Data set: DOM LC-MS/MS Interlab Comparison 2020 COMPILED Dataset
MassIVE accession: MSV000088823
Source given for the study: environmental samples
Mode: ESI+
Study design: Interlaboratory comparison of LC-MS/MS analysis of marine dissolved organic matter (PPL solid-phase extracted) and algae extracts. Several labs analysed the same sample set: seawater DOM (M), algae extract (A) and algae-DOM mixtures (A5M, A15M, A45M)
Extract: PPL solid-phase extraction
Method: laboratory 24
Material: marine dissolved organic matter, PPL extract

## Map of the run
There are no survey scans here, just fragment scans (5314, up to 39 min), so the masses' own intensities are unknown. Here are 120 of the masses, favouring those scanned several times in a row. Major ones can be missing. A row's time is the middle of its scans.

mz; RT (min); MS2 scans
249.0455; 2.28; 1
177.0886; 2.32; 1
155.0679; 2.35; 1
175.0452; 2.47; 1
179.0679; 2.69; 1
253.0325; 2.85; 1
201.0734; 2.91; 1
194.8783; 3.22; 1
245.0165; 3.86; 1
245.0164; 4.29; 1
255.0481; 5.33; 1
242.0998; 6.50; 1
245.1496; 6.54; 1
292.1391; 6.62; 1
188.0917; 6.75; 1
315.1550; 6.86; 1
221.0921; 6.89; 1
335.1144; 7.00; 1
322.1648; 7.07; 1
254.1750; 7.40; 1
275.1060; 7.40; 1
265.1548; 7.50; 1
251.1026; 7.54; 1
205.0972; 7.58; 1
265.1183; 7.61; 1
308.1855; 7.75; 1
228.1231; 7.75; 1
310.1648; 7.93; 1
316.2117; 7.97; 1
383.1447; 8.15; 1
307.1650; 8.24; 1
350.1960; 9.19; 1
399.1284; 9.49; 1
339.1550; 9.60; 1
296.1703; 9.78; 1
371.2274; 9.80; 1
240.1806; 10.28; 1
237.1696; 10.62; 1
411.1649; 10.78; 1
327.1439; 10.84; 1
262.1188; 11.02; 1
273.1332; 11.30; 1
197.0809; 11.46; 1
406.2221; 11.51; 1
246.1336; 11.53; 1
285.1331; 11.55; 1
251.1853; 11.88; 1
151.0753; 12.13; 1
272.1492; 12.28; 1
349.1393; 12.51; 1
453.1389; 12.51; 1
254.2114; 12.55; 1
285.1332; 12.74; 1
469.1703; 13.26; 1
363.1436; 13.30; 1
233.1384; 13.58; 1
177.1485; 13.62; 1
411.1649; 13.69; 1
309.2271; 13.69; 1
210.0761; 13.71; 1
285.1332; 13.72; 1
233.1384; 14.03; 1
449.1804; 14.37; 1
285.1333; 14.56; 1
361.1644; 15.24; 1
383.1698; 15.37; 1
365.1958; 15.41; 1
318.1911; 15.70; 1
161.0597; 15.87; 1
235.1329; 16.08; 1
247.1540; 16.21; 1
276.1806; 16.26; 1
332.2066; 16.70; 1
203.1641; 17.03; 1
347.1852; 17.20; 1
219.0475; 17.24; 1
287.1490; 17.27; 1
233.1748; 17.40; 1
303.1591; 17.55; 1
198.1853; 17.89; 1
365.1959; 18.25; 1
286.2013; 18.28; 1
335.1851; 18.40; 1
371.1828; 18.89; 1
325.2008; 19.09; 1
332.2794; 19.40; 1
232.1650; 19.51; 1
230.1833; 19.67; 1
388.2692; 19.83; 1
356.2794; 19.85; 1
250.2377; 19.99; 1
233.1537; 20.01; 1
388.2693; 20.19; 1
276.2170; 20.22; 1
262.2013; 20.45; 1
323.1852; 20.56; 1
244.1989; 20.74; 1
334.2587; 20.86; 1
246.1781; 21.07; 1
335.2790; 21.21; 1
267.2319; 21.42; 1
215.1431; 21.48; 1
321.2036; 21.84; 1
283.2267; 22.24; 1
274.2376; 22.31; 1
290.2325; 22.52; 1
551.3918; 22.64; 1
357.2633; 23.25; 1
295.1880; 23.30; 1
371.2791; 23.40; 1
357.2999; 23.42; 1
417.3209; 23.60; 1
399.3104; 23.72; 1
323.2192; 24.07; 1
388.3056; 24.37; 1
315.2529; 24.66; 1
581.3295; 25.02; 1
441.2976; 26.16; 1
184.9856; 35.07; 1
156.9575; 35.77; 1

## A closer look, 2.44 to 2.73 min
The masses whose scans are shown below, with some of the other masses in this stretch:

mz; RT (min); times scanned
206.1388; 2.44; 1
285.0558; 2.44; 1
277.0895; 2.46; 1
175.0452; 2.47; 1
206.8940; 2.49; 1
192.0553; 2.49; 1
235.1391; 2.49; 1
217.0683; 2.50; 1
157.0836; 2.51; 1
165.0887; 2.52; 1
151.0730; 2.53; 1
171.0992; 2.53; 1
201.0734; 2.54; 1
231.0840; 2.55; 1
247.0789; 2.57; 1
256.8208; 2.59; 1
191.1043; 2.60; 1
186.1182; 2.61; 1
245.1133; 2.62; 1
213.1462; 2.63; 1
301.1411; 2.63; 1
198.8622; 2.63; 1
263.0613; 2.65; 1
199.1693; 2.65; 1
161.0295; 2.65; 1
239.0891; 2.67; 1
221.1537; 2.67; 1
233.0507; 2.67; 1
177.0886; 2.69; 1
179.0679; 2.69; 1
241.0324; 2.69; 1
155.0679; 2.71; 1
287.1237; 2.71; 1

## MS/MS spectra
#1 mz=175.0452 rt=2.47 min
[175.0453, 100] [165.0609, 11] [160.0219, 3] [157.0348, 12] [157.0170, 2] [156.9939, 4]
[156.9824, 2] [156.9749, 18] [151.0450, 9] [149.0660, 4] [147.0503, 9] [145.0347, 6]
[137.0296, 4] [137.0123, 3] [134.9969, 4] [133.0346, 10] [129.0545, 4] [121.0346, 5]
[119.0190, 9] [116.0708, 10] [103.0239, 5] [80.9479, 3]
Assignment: Neutral losses: H2O to 157.0348, CO to 147.0503, CH2O to 145.0347, C2H2O to 133.0346. Formula: undetermined. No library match.

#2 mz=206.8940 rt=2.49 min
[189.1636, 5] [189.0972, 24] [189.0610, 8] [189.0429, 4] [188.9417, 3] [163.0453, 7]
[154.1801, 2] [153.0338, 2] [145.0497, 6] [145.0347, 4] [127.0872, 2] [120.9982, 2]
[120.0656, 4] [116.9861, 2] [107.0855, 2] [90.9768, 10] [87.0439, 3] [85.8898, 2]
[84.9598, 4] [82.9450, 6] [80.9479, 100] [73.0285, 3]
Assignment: Probably not a sample metabolite as such: salt cluster ion, CHO2Cl2Na4+.

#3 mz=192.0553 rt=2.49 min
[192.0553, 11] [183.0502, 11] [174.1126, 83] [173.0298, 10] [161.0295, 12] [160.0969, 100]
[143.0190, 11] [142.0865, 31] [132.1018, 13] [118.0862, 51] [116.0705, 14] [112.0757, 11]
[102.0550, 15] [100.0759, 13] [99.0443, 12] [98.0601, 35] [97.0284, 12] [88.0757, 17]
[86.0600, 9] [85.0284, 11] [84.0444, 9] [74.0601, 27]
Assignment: By mass alone: 118.0862 C5H12NO2+, 116.0705 C5H10NO2+, 112.0757 C6H10NO+, 102.0550 C4H8NO2+, 100.0759 C5H10NO+, 99.0443 C5H7O2+, 98.0601 C5H8NO+, 97.0284 C5H5O2+, 88.0757 C4H10NO+, 86.0600 C4H8NO+, 85.0284 C4H5O2+, 84.0444 C4H6NO+, 74.0601 C3H8NO+. Formula: undetermined. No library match.

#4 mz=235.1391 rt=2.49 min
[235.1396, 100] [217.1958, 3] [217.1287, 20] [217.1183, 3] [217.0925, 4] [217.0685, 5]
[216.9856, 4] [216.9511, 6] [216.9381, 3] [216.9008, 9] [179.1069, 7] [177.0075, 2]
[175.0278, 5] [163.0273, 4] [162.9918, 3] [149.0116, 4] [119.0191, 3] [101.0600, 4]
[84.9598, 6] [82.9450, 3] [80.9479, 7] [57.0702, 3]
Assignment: Neutral losses: H2O to 217.1287. Formula: undetermined. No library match.

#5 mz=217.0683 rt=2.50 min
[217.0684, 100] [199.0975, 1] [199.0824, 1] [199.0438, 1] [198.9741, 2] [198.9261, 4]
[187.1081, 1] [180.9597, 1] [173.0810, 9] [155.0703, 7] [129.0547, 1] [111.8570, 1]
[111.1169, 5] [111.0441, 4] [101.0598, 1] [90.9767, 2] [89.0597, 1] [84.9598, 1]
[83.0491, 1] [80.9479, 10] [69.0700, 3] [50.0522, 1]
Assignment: Tentative composition C7H14NaO6+. Another ion of the same compound would help confirm this.

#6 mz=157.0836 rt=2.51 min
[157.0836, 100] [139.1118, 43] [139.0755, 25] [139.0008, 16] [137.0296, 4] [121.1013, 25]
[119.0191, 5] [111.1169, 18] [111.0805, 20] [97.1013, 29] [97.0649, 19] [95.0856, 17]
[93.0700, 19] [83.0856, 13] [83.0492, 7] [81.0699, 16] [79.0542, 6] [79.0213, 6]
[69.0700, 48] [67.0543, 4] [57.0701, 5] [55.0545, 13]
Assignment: Likely formula C6H14O3 ([M+Na]+, ion C6H14NaO3+).

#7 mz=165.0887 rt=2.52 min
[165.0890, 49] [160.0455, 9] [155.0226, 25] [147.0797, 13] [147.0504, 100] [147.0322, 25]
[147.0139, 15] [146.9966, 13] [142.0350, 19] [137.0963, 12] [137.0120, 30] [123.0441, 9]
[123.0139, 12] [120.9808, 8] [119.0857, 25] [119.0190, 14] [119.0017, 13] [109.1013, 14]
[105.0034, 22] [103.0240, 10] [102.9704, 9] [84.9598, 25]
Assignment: By mass alone: 109.1013 C8H13+. Formula: undetermined. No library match.

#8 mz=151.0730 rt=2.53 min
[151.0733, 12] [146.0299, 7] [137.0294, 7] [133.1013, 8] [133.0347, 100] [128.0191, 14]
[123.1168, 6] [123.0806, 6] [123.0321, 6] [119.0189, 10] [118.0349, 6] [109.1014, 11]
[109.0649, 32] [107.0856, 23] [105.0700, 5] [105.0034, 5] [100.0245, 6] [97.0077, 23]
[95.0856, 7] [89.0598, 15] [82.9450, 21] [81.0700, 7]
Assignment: By mass alone: 109.0649 C7H9O+, 95.0856 C7H11+, 89.0598 C4H9O2+, 81.0700 C6H9+. Commonly read as 89.0598 (polyethylene glycol unit), though other structures fit. Formula: undetermined. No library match.

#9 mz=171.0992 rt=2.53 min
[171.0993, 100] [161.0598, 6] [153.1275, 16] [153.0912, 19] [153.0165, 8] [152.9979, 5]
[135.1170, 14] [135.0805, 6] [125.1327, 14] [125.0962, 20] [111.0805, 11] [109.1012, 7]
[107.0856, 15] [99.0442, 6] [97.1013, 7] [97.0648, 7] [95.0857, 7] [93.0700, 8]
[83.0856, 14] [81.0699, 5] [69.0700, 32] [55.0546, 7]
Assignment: By mass alone: 99.0442 C5H7O2+, 97.0648 C6H9O+. Formula: undetermined. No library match.

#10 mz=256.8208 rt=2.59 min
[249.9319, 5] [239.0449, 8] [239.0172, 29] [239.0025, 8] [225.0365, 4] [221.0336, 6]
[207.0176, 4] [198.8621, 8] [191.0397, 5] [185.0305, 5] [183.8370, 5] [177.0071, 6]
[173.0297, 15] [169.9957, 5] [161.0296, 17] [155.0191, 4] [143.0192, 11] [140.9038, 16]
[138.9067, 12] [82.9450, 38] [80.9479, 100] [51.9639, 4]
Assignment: Likely inorganic or metal-containing ion.

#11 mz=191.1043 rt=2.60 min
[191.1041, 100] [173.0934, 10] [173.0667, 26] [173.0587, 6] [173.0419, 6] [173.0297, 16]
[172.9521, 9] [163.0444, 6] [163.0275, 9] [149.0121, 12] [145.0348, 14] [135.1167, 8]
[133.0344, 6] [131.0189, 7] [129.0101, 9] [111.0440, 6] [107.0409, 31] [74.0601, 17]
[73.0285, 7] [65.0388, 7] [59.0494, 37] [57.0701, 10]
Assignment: Tentative composition C10H16NaO2+.

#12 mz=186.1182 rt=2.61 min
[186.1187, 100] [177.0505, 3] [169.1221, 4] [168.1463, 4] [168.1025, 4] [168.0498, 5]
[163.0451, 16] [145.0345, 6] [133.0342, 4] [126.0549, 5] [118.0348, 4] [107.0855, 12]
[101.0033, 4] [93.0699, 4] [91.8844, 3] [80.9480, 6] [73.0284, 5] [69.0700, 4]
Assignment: Formula: undetermined. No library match.

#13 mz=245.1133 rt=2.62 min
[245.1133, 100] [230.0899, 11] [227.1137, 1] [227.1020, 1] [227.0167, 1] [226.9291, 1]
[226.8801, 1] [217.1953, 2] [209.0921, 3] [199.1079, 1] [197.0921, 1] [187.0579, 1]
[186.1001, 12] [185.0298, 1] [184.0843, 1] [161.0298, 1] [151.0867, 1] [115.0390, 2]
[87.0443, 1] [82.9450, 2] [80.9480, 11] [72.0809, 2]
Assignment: Likely palythine, COC1C(=N)CC(O)(CO)CC1=NCC(=O)O (C10H16N2O5, [M+H]+). Likely class: Carboxylic acids and derivatives.
Ranked candidates for C10H16N2O5 [M+H]+:
- palythine, COC1C(=N)CC(O)(CO)CC1=NCC(=O)O (83%)
- none of these (17%)
Fragment ions:
- 245.1133 precursor
- 230.0899 C9H14N2O5+•
- 227.1020 C10H15N2O4+
- 209.0921 C10H13N2O3+
- 199.1079 C9H15N2O3+
- 197.0921 C9H13N2O3+
- 151.0867 C8H11N2O+
- 115.0390 C5H7O3+
- 87.0443 C4H7O2+
- 72.0809 C4H10N+

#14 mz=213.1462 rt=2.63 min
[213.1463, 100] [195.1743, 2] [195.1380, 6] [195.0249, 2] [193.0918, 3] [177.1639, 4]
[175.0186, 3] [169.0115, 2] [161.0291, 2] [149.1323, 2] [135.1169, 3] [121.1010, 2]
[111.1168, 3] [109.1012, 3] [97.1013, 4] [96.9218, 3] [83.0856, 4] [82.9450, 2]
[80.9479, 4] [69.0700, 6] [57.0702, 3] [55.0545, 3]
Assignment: The ion is C10H22NaO3+. Another ion of the same compound would help confirm this.

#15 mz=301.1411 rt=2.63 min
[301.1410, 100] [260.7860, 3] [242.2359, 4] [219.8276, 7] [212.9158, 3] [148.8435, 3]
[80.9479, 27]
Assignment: The ion is C16H22NaO4+. Another ion of the same compound would help confirm this.

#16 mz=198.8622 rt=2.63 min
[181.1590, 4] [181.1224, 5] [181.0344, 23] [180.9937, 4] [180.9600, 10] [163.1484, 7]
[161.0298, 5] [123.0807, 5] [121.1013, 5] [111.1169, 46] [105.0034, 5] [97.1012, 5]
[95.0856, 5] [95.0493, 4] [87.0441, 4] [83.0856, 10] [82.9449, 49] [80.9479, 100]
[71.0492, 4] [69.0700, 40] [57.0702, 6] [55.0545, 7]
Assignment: Formula: undetermined. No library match.

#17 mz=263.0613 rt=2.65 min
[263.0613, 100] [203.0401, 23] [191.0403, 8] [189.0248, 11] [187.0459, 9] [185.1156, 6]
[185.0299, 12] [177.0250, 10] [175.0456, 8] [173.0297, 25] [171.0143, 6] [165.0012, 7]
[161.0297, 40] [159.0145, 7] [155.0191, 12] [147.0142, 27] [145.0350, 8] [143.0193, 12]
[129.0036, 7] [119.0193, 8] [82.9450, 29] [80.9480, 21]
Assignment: Neutral losses: C2H4O2 to 203.0401. Formula: undetermined. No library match.

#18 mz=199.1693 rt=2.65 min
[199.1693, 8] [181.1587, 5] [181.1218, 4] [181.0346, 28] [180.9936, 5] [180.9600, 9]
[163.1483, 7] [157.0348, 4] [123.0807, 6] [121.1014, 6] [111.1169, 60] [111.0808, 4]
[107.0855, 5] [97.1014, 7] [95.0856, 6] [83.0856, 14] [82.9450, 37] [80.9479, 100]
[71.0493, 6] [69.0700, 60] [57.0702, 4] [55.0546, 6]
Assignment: The ion is C12H23O2+.

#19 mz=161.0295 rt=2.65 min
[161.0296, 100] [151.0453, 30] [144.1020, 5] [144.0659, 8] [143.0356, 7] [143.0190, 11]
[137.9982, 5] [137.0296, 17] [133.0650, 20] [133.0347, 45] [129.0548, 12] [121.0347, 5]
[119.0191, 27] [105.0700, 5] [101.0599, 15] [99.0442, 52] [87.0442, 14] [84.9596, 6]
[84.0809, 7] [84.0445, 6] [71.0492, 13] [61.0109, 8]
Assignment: Neutral losses: H2O to 143.0190, CO to 133.0347, C2H2O to 119.0191. Formula: undetermined. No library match.

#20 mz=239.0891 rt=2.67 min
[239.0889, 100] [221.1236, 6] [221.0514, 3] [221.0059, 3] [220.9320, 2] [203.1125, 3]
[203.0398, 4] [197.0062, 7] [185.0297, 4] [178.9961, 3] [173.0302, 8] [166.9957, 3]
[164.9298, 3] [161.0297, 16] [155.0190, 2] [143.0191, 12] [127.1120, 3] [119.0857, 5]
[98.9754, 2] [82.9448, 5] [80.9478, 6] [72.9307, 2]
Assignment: Tentative composition C10H16NaO5+. Another ion of the same compound would help confirm this.

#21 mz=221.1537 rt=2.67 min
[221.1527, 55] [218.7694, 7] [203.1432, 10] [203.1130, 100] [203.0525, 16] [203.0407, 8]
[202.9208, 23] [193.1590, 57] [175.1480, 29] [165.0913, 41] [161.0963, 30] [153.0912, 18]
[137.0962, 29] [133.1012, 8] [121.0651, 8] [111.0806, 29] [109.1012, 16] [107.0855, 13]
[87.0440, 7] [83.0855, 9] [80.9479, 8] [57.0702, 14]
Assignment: Likely formula C14H20O2 ([M+H]+, ion C14H21O2+).
Ranked candidates for C14H20O2 [M+H]+:
- 2,6-Di-tert-butyl-1,4-benzoquinone, CC(C)(C)C1=CC(=O)C=C(C(C)(C)C)C1=O (6%)
- 3,5-Di-tert-butyl-o-benzoquinone, CC(C)(C)C1=CC(=O)C(=O)C(C(C)(C)C)=C1 (6%)
- none of these (88%)
Fragment ions:
- 221.1527 precursor
- 203.1432 C14H19O+
- 193.1590 C13H21O+
- 175.1480 C13H19+
- 165.0913 C10H13O2+
- 161.0963 C11H13O+
- 153.0912 C9H13O2+
- 137.0962 C9H13O+
- 133.1012 C10H13+
- 121.0651 C8H9O+
- 111.0806 C7H11O+
- 109.1012 C8H13+
- 107.0855 C8H11+
- 87.0440 C4H7O2+
- 83.0855 C6H11+
- 57.0702 C4H9+

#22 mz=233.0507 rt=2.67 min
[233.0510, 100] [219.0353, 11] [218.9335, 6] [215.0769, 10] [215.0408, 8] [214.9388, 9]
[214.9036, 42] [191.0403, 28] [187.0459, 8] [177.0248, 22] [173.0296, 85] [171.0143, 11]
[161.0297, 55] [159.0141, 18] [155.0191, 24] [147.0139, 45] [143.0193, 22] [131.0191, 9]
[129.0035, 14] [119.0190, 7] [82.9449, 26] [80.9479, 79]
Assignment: Neutral losses: C2H2O to 191.0403, C2H4O2 to 173.0296. Formula: undetermined. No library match.

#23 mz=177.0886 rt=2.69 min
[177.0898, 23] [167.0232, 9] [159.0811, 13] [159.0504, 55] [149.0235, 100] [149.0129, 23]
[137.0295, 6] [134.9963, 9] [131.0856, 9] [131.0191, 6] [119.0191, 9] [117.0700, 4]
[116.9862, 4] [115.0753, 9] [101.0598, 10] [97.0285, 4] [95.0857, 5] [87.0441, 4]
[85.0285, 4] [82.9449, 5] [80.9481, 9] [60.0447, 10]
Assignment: The ion is C9H14NaO2+. Another ion of the same compound would help confirm this.

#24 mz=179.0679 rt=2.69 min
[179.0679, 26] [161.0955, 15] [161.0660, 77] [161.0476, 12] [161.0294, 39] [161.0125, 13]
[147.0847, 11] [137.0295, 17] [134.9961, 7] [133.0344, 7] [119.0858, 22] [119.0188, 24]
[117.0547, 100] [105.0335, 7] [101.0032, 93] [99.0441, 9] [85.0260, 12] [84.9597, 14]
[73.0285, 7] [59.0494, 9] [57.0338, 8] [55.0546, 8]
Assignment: By mass alone: 117.0547 C5H9O3+, 99.0441 C5H7O2+, 73.0285 C3H5O2+, 59.0494 C3H7O+, 57.0338 C3H5O+, 55.0546 C4H7+. Formula: undetermined. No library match.

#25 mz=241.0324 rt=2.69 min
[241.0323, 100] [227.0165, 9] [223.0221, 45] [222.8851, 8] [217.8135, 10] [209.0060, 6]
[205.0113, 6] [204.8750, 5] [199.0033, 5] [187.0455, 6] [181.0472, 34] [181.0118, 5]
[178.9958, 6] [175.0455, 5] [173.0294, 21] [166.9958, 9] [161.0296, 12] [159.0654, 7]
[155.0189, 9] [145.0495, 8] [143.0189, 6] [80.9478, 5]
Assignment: Neutral losses: H2O to 223.0221, CH4O to 209.0060, 2 H2O to 205.0113, C2H4O2 to 181.0118. By mass alone: 145.0495 C6H9O4+. Formula: undetermined. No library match.

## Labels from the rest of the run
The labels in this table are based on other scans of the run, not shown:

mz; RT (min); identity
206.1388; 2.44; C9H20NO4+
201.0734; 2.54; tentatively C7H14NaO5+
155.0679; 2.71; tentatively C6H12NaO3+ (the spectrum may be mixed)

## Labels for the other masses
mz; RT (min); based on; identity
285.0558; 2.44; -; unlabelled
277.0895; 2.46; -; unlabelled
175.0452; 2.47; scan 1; unlabelled
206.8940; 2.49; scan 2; probably a salt cluster ion
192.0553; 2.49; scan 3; unlabelled
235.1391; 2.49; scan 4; unlabelled
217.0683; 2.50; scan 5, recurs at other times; tentatively C7H14NaO6+ (perhaps background, or a peak's tail)
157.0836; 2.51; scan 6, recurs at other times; probably C6H14O3 [M+Na]+ (perhaps background, or a peak's tail)
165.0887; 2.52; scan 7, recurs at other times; unlabelled (perhaps background, or a peak's tail)
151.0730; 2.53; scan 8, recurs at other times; unlabelled (perhaps background, or a peak's tail)
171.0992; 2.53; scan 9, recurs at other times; unlabelled (perhaps background, or a peak's tail)
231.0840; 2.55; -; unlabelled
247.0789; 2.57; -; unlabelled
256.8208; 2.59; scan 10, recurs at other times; probably an inorganic or metal-containing ion (perhaps background, or a peak's tail)
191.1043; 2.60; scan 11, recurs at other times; tentatively C10H16NaO2+ (perhaps background, or a peak's tail)
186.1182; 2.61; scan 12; unlabelled
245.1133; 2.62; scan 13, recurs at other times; likely palythine, C10H16N2O5 [M+H]+ (perhaps background, or a peak's tail)
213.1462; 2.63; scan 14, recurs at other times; probably C10H22NaO3+ (perhaps background, or a peak's tail)
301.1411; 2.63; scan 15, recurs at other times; probably C16H22NaO4+ (perhaps background, or a peak's tail)
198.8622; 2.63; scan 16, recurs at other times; unlabelled (perhaps background, or a peak's tail)
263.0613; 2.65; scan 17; unlabelled
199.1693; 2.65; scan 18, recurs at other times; probably C12H23O2+ (perhaps background, or a peak's tail)
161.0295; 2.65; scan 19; unlabelled
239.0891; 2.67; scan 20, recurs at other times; tentatively C10H16NaO5+ (perhaps background, or a peak's tail)
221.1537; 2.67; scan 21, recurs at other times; probably C14H20O2 [M+H]+ (perhaps background, or a peak's tail)
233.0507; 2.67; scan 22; unlabelled
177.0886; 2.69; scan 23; probably C9H14NaO2+
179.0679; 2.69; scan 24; unlabelled
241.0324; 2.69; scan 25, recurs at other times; unlabelled (perhaps background, or a peak's tail)
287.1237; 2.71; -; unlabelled